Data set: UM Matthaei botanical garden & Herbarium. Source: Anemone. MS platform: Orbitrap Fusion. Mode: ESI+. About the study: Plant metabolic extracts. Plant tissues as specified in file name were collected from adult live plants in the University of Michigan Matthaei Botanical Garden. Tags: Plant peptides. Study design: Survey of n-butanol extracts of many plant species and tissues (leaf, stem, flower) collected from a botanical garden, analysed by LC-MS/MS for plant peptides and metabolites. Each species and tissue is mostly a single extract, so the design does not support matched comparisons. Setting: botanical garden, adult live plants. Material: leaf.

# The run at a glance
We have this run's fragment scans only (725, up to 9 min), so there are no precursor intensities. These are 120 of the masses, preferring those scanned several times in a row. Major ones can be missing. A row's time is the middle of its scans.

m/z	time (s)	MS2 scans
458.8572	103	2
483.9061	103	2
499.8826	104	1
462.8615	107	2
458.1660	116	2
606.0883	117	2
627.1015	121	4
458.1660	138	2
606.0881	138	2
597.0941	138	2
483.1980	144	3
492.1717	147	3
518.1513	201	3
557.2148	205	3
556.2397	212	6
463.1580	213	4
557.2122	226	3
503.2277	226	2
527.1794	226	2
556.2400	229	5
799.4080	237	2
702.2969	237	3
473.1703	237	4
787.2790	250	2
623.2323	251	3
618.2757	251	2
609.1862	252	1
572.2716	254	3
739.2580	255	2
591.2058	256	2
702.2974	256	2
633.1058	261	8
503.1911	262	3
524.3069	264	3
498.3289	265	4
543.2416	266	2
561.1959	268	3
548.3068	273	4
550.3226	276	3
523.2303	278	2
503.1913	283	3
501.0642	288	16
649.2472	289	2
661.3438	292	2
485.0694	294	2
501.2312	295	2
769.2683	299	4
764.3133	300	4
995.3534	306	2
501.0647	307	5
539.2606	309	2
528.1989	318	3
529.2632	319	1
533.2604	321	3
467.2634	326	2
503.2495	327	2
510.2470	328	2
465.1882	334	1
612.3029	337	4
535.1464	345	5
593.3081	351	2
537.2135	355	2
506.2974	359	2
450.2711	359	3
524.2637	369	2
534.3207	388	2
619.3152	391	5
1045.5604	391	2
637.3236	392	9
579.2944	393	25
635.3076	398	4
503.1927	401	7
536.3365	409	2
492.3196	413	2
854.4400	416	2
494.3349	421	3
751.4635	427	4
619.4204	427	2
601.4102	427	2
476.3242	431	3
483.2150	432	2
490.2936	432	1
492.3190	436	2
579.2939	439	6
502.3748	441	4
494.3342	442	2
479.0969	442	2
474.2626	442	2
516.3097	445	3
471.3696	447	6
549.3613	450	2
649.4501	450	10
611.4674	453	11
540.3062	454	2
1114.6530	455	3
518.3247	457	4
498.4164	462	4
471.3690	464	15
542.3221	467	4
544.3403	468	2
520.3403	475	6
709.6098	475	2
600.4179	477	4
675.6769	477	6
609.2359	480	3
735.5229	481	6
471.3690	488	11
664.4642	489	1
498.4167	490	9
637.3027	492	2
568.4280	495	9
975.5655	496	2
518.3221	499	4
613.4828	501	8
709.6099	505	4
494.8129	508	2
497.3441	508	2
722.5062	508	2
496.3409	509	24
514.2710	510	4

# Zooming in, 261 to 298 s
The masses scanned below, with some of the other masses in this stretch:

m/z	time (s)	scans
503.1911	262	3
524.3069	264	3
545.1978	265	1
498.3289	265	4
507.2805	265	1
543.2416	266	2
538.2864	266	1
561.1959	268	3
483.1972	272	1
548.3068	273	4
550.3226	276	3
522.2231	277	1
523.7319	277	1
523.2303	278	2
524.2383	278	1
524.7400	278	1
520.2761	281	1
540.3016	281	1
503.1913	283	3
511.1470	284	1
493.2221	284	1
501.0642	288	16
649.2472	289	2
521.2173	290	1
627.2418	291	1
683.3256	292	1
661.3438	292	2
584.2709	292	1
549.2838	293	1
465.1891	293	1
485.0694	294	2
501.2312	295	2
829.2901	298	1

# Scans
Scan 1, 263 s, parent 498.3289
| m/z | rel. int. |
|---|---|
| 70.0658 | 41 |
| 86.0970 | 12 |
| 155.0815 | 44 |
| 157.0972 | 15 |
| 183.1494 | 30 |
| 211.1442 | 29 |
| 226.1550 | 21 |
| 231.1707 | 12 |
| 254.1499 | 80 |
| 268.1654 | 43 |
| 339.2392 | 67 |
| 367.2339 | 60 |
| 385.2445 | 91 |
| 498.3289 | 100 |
Tentatively CCC(C)C(N)C(=O)N1CCCC1C(=O)NC(C(=O)NCC(=O)NC(CC(C)C)C(=O)O)C(C)C or a related isomer (C24H43N5O6, [M+H]+). Class: Polypeptides.
Fragment ions:
  498.3289 C24H44N5O6+ (precursor)
  385.2445 C18H33N4O5+
  367.2339 C18H31N4O4+
  339.2392 C17H31N4O3+
  268.1654 C13H22N3O3+
  254.1499 C12H20N3O3+
  231.1707 C11H23N2O3+
  226.1550 C11H20N3O2+
  211.1442 C11H19N2O2+
  183.1494 C10H19N2O+
  157.0972 C7H13N2O2+
  155.0815 C7H11N2O2+
  86.0970 C5H12N+
  70.0658 C4H8N+

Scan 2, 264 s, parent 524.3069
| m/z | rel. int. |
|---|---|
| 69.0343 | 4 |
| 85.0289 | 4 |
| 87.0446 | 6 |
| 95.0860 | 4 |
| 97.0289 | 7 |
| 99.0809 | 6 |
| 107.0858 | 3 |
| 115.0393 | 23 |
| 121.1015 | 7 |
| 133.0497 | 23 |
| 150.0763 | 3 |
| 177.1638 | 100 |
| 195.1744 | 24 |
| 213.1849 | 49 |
C24H42O11, [M+NH4]+: C1(COC2OCC(O)(CO)C2O)OC(OC2CC(C)C(C=CC(C)O)C(C)(C)C2)C(O)C(O)C1O or an isomer (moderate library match). Compound class: Lipids and lipid-like molecules / Prenol lipids.
Fragment ions:
  195.1744 C13H23O+
  177.1638 C13H21+
  150.0763 C5H12NO4+
  133.0497 C5H9O4+
  121.1015 C9H13+
  115.0393 C5H7O3+
  97.0289 C5H5O2+
  87.0446 C4H7O2+
  85.0289 C4H5O2+

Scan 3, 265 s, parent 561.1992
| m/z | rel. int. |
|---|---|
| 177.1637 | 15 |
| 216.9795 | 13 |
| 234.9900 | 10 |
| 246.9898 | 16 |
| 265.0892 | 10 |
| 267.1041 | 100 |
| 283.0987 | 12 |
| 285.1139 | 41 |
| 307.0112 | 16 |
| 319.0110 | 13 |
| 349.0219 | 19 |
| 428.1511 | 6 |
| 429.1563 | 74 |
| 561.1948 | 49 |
Neutral losses: C5H8O4 to 429.1563. No confident formula. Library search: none.

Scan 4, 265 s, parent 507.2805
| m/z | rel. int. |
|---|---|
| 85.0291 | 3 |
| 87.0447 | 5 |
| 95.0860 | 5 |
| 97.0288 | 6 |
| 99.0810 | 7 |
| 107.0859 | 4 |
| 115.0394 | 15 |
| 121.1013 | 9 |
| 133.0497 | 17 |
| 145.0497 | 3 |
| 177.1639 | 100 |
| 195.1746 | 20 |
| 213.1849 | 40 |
Appears at about the same time as scan 2, and the two masses fit one molecule, C24H42O11, as [M+NH4]+ there and [M+H]+ here. The ion is then C24H43O11+.
Fragment ions:
  213.1849 C13H25O2+
  195.1746 C13H23O+
  177.1639 C13H21+
  133.0497 C5H9O4+
  121.1013 C9H13+
  115.0394 C5H7O3+
  99.0810 C6H11O+
  97.0288 C5H5O2+
  95.0860 C7H11+
  87.0447 C4H7O2+

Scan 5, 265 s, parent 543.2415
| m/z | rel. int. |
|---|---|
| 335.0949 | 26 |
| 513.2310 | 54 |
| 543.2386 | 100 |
Neutral losses: CH2O to 513.2310. Tentative formulas, best first: C24H40NaO12+ 0.62. The first would be C24H40O12 as [M+Na]+. Under C24H40NaO12+: assigned product ions: 513.2310 C23H38NaO11+, 335.0949 C11H20NaO10+. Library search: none.

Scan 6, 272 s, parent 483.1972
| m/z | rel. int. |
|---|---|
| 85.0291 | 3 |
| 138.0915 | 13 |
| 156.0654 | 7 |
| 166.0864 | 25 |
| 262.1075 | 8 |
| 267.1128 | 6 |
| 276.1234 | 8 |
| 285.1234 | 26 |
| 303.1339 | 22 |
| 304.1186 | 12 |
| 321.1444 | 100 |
Ion C22H31N2O10+, likely [M+H]+ of C22H30N2O10; structure open.
Fragment ions:
  321.1444 C16H21N2O5+
  304.1186 C16H18NO5+
  303.1339 C16H19N2O4+
  285.1234 C16H17N2O3+
  276.1234 C15H18NO4+
  262.1075 C14H16NO4+
  166.0864 C9H12NO2+
  156.0654 C7H10NO3+
  138.0915 C8H12NO+

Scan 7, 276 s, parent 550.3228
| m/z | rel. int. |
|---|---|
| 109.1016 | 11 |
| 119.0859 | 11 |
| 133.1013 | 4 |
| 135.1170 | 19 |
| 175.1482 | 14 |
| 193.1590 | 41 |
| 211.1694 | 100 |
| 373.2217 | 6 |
Ion C26H48NO11+, likely [M+NH4]+ of C26H44O11; structure open. Class: Fatty Acyls.
Fragment ions:
  373.2217 C19H33O7+
  211.1694 C13H23O2+
  193.1590 C13H21O+
  175.1482 C13H19+
  135.1170 C10H15+
  133.1013 C10H13+
  119.0859 C9H11+
  109.1016 C8H13+

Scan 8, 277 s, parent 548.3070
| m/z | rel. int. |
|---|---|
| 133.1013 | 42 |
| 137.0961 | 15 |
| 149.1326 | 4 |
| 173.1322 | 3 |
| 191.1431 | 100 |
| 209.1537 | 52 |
The ion is C26H46NO11+. Class: Fatty Acyls.
Fragment ions:
  209.1537 C13H21O2+
  191.1431 C13H19O+
  149.1326 C11H17+
  137.0961 C9H13O+
  133.1013 C10H13+

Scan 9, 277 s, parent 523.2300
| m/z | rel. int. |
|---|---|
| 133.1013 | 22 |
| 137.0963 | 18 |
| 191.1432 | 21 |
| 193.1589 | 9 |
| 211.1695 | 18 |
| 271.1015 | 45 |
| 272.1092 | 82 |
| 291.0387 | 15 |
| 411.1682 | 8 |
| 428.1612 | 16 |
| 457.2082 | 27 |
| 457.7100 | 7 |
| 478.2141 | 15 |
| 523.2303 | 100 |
Small ions: 137.0963 C9H13O+, 133.1013 C10H13+. No confident formula. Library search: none.

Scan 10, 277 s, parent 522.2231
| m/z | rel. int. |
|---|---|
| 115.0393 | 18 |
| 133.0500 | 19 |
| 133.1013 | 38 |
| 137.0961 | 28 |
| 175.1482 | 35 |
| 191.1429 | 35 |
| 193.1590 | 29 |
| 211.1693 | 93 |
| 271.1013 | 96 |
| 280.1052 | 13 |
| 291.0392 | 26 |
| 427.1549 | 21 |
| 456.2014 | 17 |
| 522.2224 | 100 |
Small ions: 137.0961 C9H13O+, 133.1013 C10H13+, 133.0500 C5H9O4+, 115.0393 C5H7O3+. No confident formula. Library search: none.

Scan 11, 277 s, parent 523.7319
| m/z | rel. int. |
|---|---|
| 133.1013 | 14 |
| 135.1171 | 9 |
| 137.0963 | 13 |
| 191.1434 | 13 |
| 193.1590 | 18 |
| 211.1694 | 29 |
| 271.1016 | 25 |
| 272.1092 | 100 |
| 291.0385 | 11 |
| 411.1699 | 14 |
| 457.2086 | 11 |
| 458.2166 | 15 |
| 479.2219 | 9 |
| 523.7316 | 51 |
Small ions: 137.0963 C9H13O+, 135.1171 C10H15+, 133.1013 C10H13+. No confident formula. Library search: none.

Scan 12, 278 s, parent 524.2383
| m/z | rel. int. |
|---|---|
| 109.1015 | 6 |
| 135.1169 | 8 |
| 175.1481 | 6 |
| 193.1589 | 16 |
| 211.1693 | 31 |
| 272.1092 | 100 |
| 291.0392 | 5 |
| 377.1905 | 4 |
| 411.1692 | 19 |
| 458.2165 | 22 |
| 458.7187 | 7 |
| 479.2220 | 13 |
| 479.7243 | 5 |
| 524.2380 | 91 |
Small ions: 135.1169 C10H15+, 109.1015 C8H13+. No confident formula. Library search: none.

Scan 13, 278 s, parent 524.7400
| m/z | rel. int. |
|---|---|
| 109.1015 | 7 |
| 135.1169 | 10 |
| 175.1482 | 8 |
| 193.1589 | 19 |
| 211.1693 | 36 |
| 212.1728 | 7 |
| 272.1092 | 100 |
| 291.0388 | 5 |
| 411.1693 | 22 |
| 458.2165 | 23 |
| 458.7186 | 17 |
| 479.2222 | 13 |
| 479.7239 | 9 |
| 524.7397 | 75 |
Small ions: 135.1169 C10H15+, 109.1015 C8H13+. No confident formula. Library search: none.

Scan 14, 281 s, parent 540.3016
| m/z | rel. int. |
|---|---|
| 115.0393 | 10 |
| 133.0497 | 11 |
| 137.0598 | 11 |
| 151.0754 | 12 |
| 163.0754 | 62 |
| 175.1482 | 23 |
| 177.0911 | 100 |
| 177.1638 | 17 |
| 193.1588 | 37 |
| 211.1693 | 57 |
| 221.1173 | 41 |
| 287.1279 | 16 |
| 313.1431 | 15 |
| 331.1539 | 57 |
Ion C24H46NO12+, likely [M+NH4]+ of C24H42O12; structure open.
Fragment ions:
  287.1279 C17H19O4+
  221.1173 C13H17O3+
  211.1693 C13H23O2+
  193.1588 C13H21O+
  177.1638 C13H21+
  177.0911 C11H13O2+
  175.1482 C13H19+
  163.0754 C10H11O2+
  151.0754 C9H11O2+
  137.0598 C8H9O2+
  133.0497 C5H9O4+
  115.0393 C5H7O3+

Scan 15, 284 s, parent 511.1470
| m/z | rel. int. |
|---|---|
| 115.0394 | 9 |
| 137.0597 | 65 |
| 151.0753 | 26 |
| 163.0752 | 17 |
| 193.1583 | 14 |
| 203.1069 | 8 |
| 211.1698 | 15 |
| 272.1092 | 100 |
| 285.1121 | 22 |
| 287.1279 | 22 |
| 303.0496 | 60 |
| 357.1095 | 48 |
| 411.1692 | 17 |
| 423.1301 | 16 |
Ion C23H27O13+, likely [M+H]+ of C23H26O13; structure open. A better scan would help confirm this.
Fragment ions:
  423.1301 C20H23O10+ loss of C3H4O3
  303.0496 C15H11O7+
  287.1279 C17H19O4+
  285.1121 C17H17O4+
  203.1069 C13H15O2+
  193.1583 C13H21O+
  163.0752 C10H11O2+
  151.0753 C9H11O2+
  137.0597 C8H9O2+
  115.0394 C5H7O3+

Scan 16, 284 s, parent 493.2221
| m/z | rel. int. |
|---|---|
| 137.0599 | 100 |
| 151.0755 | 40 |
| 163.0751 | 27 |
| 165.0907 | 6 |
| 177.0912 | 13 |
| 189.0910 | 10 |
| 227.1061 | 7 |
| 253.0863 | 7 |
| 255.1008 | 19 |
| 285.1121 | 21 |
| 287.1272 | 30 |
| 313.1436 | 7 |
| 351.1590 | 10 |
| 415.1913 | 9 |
Best ion formula, uncertain: C29H33O7+.
Fragment ions:
  415.1913 C27H27O4+ loss of C2H6O3
  351.1590 C22H23O4+
  313.1436 C19H21O4+
  285.1121 C17H17O4+
  253.0863 C16H13O3+
  189.0910 C12H13O2+
  177.0912 C11H13O2+
  165.0907 C10H13O2+
  163.0751 C10H11O2+
  151.0755 C9H11O2+
  137.0599 C8H9O2+

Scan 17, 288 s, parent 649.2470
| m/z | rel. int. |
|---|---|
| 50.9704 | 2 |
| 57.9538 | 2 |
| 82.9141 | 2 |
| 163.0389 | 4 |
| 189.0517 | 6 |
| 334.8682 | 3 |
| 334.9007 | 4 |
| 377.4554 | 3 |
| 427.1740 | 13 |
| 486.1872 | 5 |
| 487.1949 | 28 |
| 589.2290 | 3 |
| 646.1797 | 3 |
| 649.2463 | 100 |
Ion C30H42NaO14+, likely [M+Na]+ of C30H42O14; structure open. Class: Lignan glycosides.
Fragment ions:
  649.2463 C30H42NaO14+ (precursor)
  589.2290 C30H37O12+
  487.1949 C24H32NaO9+
  486.1872 C24H31NaO9+•
  427.1740 C22H28NaO7+
  189.0517 C9H10NaO3+
  163.0389 C9H7O3+

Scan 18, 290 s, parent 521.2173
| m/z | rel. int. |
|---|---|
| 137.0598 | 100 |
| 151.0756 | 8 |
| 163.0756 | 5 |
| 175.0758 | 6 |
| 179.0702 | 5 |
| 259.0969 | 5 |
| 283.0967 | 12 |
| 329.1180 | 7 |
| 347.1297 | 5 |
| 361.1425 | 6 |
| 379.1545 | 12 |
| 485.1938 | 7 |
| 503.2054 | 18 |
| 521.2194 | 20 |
The ion is C30H33O8+.
Fragment ions:
  521.2194 C30H33O8+ (precursor)
  379.1545 C23H23O5+
  329.1180 C22H17O3+
  283.0967 C17H15O4+
  259.0969 C15H15O4+
  179.0702 C10H11O3+
  175.0758 C11H11O2+
  163.0756 C10H11O2+
  151.0756 C9H11O2+
  137.0598 C8H9O2+

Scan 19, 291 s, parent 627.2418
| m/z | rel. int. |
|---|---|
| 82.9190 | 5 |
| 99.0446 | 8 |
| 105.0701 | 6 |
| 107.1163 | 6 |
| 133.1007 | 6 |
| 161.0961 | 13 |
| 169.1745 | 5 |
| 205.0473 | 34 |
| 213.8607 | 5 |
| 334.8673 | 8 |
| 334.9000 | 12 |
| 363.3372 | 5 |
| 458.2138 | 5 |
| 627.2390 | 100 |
Best ion formula, uncertain: C31H40NaO12+.
Fragment ions:
  627.2390 C31H40NaO12+ (precursor)
  205.0473 C9H10NaO4+
  161.0961 C11H13O+
  133.1007 C10H13+
  105.0701 C8H9+
  99.0446 C5H7O2+

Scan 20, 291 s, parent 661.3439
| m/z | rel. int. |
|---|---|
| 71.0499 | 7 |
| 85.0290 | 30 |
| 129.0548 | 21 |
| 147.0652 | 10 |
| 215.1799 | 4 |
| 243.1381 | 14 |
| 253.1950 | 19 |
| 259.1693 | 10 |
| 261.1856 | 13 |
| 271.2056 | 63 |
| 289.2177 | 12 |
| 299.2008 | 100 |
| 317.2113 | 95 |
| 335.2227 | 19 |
Ion C32H53O14+, likely [M+H]+ of C32H52O14; structure open. Class: Prenol lipids.
Fragment ions:
  335.2227 C20H31O4+
  317.2113 C20H29O3+
  299.2008 C20H27O2+
  289.2177 C19H29O2+
  271.2056 C19H27O+
  261.1856 C17H25O2+
  259.1693 C17H23O2+
  253.1950 C19H25+
  243.1381 C16H19O2+
  147.0652 C6H11O4+
  129.0548 C6H9O3+
  85.0290 C4H5O2+
  71.0499 C4H7O+

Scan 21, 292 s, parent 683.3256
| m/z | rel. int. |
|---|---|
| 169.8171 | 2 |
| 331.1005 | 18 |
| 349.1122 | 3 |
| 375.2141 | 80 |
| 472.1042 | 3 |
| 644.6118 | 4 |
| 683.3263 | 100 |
Comes out with scan 20, and together they fit one molecule, C32H52O14, as [M+H]+ there and [M+Na]+ here. The ion is then C32H52NaO14+.
Fragment ions:
  683.3263 C32H52NaO14+ (precursor)
  375.2141 C20H32NaO5+
  331.1005 C12H20NaO9+

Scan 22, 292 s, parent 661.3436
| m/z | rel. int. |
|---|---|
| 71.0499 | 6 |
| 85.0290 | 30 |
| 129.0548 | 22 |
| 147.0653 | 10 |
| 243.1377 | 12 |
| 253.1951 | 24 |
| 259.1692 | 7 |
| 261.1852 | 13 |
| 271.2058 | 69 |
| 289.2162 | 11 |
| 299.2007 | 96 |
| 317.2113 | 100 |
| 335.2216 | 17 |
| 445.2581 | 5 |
Ion C32H53O14+, likely [M+H]+ of C32H52O14; structure open. Class: Prenol lipids.
Fragment ions:
  335.2216 C20H31O4+
  317.2113 C20H29O3+
  299.2007 C20H27O2+
  289.2162 C19H29O2+
  271.2058 C19H27O+
  261.1852 C17H25O2+
  259.1692 C17H23O2+
  253.1951 C19H25+
  243.1377 C16H19O2+
  147.0653 C6H11O4+
  129.0548 C6H9O3+
  85.0290 C4H5O2+
  71.0499 C4H7O+

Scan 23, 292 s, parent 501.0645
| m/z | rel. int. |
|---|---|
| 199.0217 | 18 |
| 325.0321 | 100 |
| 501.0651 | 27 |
The ion is C21H18NaO13+.
Candidates for C21H18O13 [M+Na]+, with the chance of each:
  O=C(O)C1OC(Oc2cc(O)cc3oc(-c4ccc(O)c(O)c4)c(O)c(=O)c23)C(O)C(O)C1O (14%)
  O=C(O)C1OC(Oc2c(O)cc(O)c3c(=O)c(O)c(-c4ccc(O)cc4)oc23)C(O)C(O)C1O (7%)
  none of these (79%)
Fragment ions:
  501.0651 C21H18NaO13+ (precursor)
  325.0321 C15H10NaO7+
  199.0217 C6H8NaO6+

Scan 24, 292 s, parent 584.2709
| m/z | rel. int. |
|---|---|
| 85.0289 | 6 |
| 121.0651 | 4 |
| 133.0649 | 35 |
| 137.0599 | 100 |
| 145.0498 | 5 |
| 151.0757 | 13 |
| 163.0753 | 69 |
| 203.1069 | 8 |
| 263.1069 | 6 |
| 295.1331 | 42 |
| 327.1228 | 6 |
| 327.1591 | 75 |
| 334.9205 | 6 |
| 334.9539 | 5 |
Ion C28H42NO12+, likely [M+NH4]+ of C28H38O12; structure open. Class: Lignan glycosides.
Fragment ions:
  327.1591 C20H23O4+
  295.1331 C19H19O3+
  263.1069 C18H15O2+
  203.1069 C13H15O2+
  163.0753 C10H11O2+
  151.0757 C9H11O2+
  145.0498 C6H9O4+
  137.0599 C8H9O2+
  133.0649 C9H9O+
  121.0651 C8H9O+
  85.0289 C4H5O2+

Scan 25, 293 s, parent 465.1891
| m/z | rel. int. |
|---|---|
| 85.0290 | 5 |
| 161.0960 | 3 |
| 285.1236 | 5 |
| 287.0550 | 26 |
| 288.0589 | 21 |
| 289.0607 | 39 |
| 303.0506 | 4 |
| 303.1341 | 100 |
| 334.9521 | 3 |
Best ion formula, uncertain: C22H29N2O9+. A better scan would help confirm this.
Fragment ions:
  303.1341 C16H19N2O4+
  288.0589 C10H12N2O8+•
  287.0550 C15H11O6+
  285.1236 C16H17N2O3+
  85.0290 C4H5O2+

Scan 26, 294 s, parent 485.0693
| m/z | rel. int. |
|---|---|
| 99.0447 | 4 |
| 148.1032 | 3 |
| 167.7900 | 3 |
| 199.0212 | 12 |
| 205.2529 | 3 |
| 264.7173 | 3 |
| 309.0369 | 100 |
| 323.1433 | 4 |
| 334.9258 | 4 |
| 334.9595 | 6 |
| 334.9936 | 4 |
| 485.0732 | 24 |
Tentatively Kaempferol 3-glucuronide, O=C(O)C1OC(Oc2c(-c3ccc(O)cc3)oc3cc(O)cc(O)c3c2=O)C(O)C(O)C1O or a related isomer (C21H18O12, [M+Na]+). A better scan would help confirm this.
Fragment ions:
  485.0732 C21H18NaO12+ (precursor)
  309.0369 C15H10NaO6+
  199.0212 C6H8NaO6+

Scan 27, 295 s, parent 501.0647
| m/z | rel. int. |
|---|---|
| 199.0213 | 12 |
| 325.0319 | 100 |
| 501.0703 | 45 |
The ion is C21H18NaO13+.
Fragment ions:
  501.0703 C21H18NaO13+ (precursor)
  325.0319 C15H10NaO7+
  199.0213 C6H8NaO6+

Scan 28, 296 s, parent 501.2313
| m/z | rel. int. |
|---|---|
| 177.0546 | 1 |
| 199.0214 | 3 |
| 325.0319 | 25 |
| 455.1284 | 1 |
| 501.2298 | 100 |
Best ion formula, uncertain: C22H38NaO11+. A better scan would help confirm this.

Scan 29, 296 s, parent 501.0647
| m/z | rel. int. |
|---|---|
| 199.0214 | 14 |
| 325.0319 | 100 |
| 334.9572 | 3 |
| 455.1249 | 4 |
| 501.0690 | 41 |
Likely Quercetin-3-O-glucuronide, O=C(O)C1OC(Oc2c(-c3ccc(O)c(O)c3)oc3cc(O)cc(O)c3c2=O)C(O)C(O)C1O or a close isomer (C21H18O13, [M+Na]+). Class: Flavonoids.
Fragment ions:
  501.0690 C21H18NaO13+ (precursor)
  325.0319 C15H10NaO7+
  199.0214 C6H8NaO6+

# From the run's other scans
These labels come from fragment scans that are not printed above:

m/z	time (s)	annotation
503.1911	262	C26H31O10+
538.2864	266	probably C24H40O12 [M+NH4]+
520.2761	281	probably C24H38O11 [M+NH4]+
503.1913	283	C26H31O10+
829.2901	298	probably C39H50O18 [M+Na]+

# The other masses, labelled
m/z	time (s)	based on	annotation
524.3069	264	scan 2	tentatively CC(O)C=CC1C(C)CC(OC2OC(COC3OCC(O)(CO)C3O)C(O)C(O)C2O)CC1(C)C or an isomer, C24H42O11 [M+NH4]+
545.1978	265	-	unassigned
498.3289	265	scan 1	tentatively CCC(C)C(N)C(=O)N1CCCC1C(=O)NC(C(=O)NCC(=O)NC(CC(C)C)C(=O)O)C(C)C or an isomer, C24H43N5O6 [M+H]+
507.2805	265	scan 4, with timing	probably [M+H]+ of the molecule that gives 524.3069 (C24H42O11)
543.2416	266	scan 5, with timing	probably [M+Na]+ of the molecule that gives 538.2864 (C24H40O12)
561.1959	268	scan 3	unassigned
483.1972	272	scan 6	probably C22H30N2O10 [M+H]+
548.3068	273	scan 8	C26H46NO11+
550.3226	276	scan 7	probably C26H44O11 [M+NH4]+
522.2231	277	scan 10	unassigned
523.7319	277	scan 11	unassigned
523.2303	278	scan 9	unassigned
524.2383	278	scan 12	unassigned
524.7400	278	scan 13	unassigned
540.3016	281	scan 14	probably C24H42O12 [M+NH4]+
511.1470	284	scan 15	probably C23H26O13 [M+H]+
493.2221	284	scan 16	tentatively C29H33O7+
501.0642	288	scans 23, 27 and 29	likely Quercetin-3-O-glucuronide or an isomer, C21H18O13 [M+Na]+
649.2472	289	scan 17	probably C30H42O14 [M+Na]+
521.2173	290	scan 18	C30H33O8+
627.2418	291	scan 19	tentatively C31H40NaO12+
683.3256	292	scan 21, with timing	probably [M+Na]+ of the molecule that gives 661.3438 (C32H52O14)
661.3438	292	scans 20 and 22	probably C32H52O14 [M+H]+
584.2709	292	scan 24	probably C28H38O12 [M+NH4]+
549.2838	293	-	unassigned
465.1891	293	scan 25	tentatively C22H29N2O9+
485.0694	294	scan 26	tentatively Kaempferol 3-glucuronide or an isomer, C21H18O12 [M+Na]+
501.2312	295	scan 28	tentatively C22H38NaO11+

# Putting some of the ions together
- At 264 s, 2 masses probably come from one molecule, tentatively CC(O)C=CC1C(C)CC(OC2OC(COC3OCC(O)(CO)C3O)C(O)C(O)C2O)CC1(C)C or an isomer (C24H42O11): 524.3069 [M+NH4]+ and 507.2805 [M+H]+.
- At 266 s, 2 masses probably come from one molecule, C24H40O12: 538.2864 [M+NH4]+ and 543.2416 [M+Na]+.
- At 292 s, 2 masses probably come from one molecule, C32H52O14: 661.3438 [M+H]+ and 683.3256 [M+Na]+.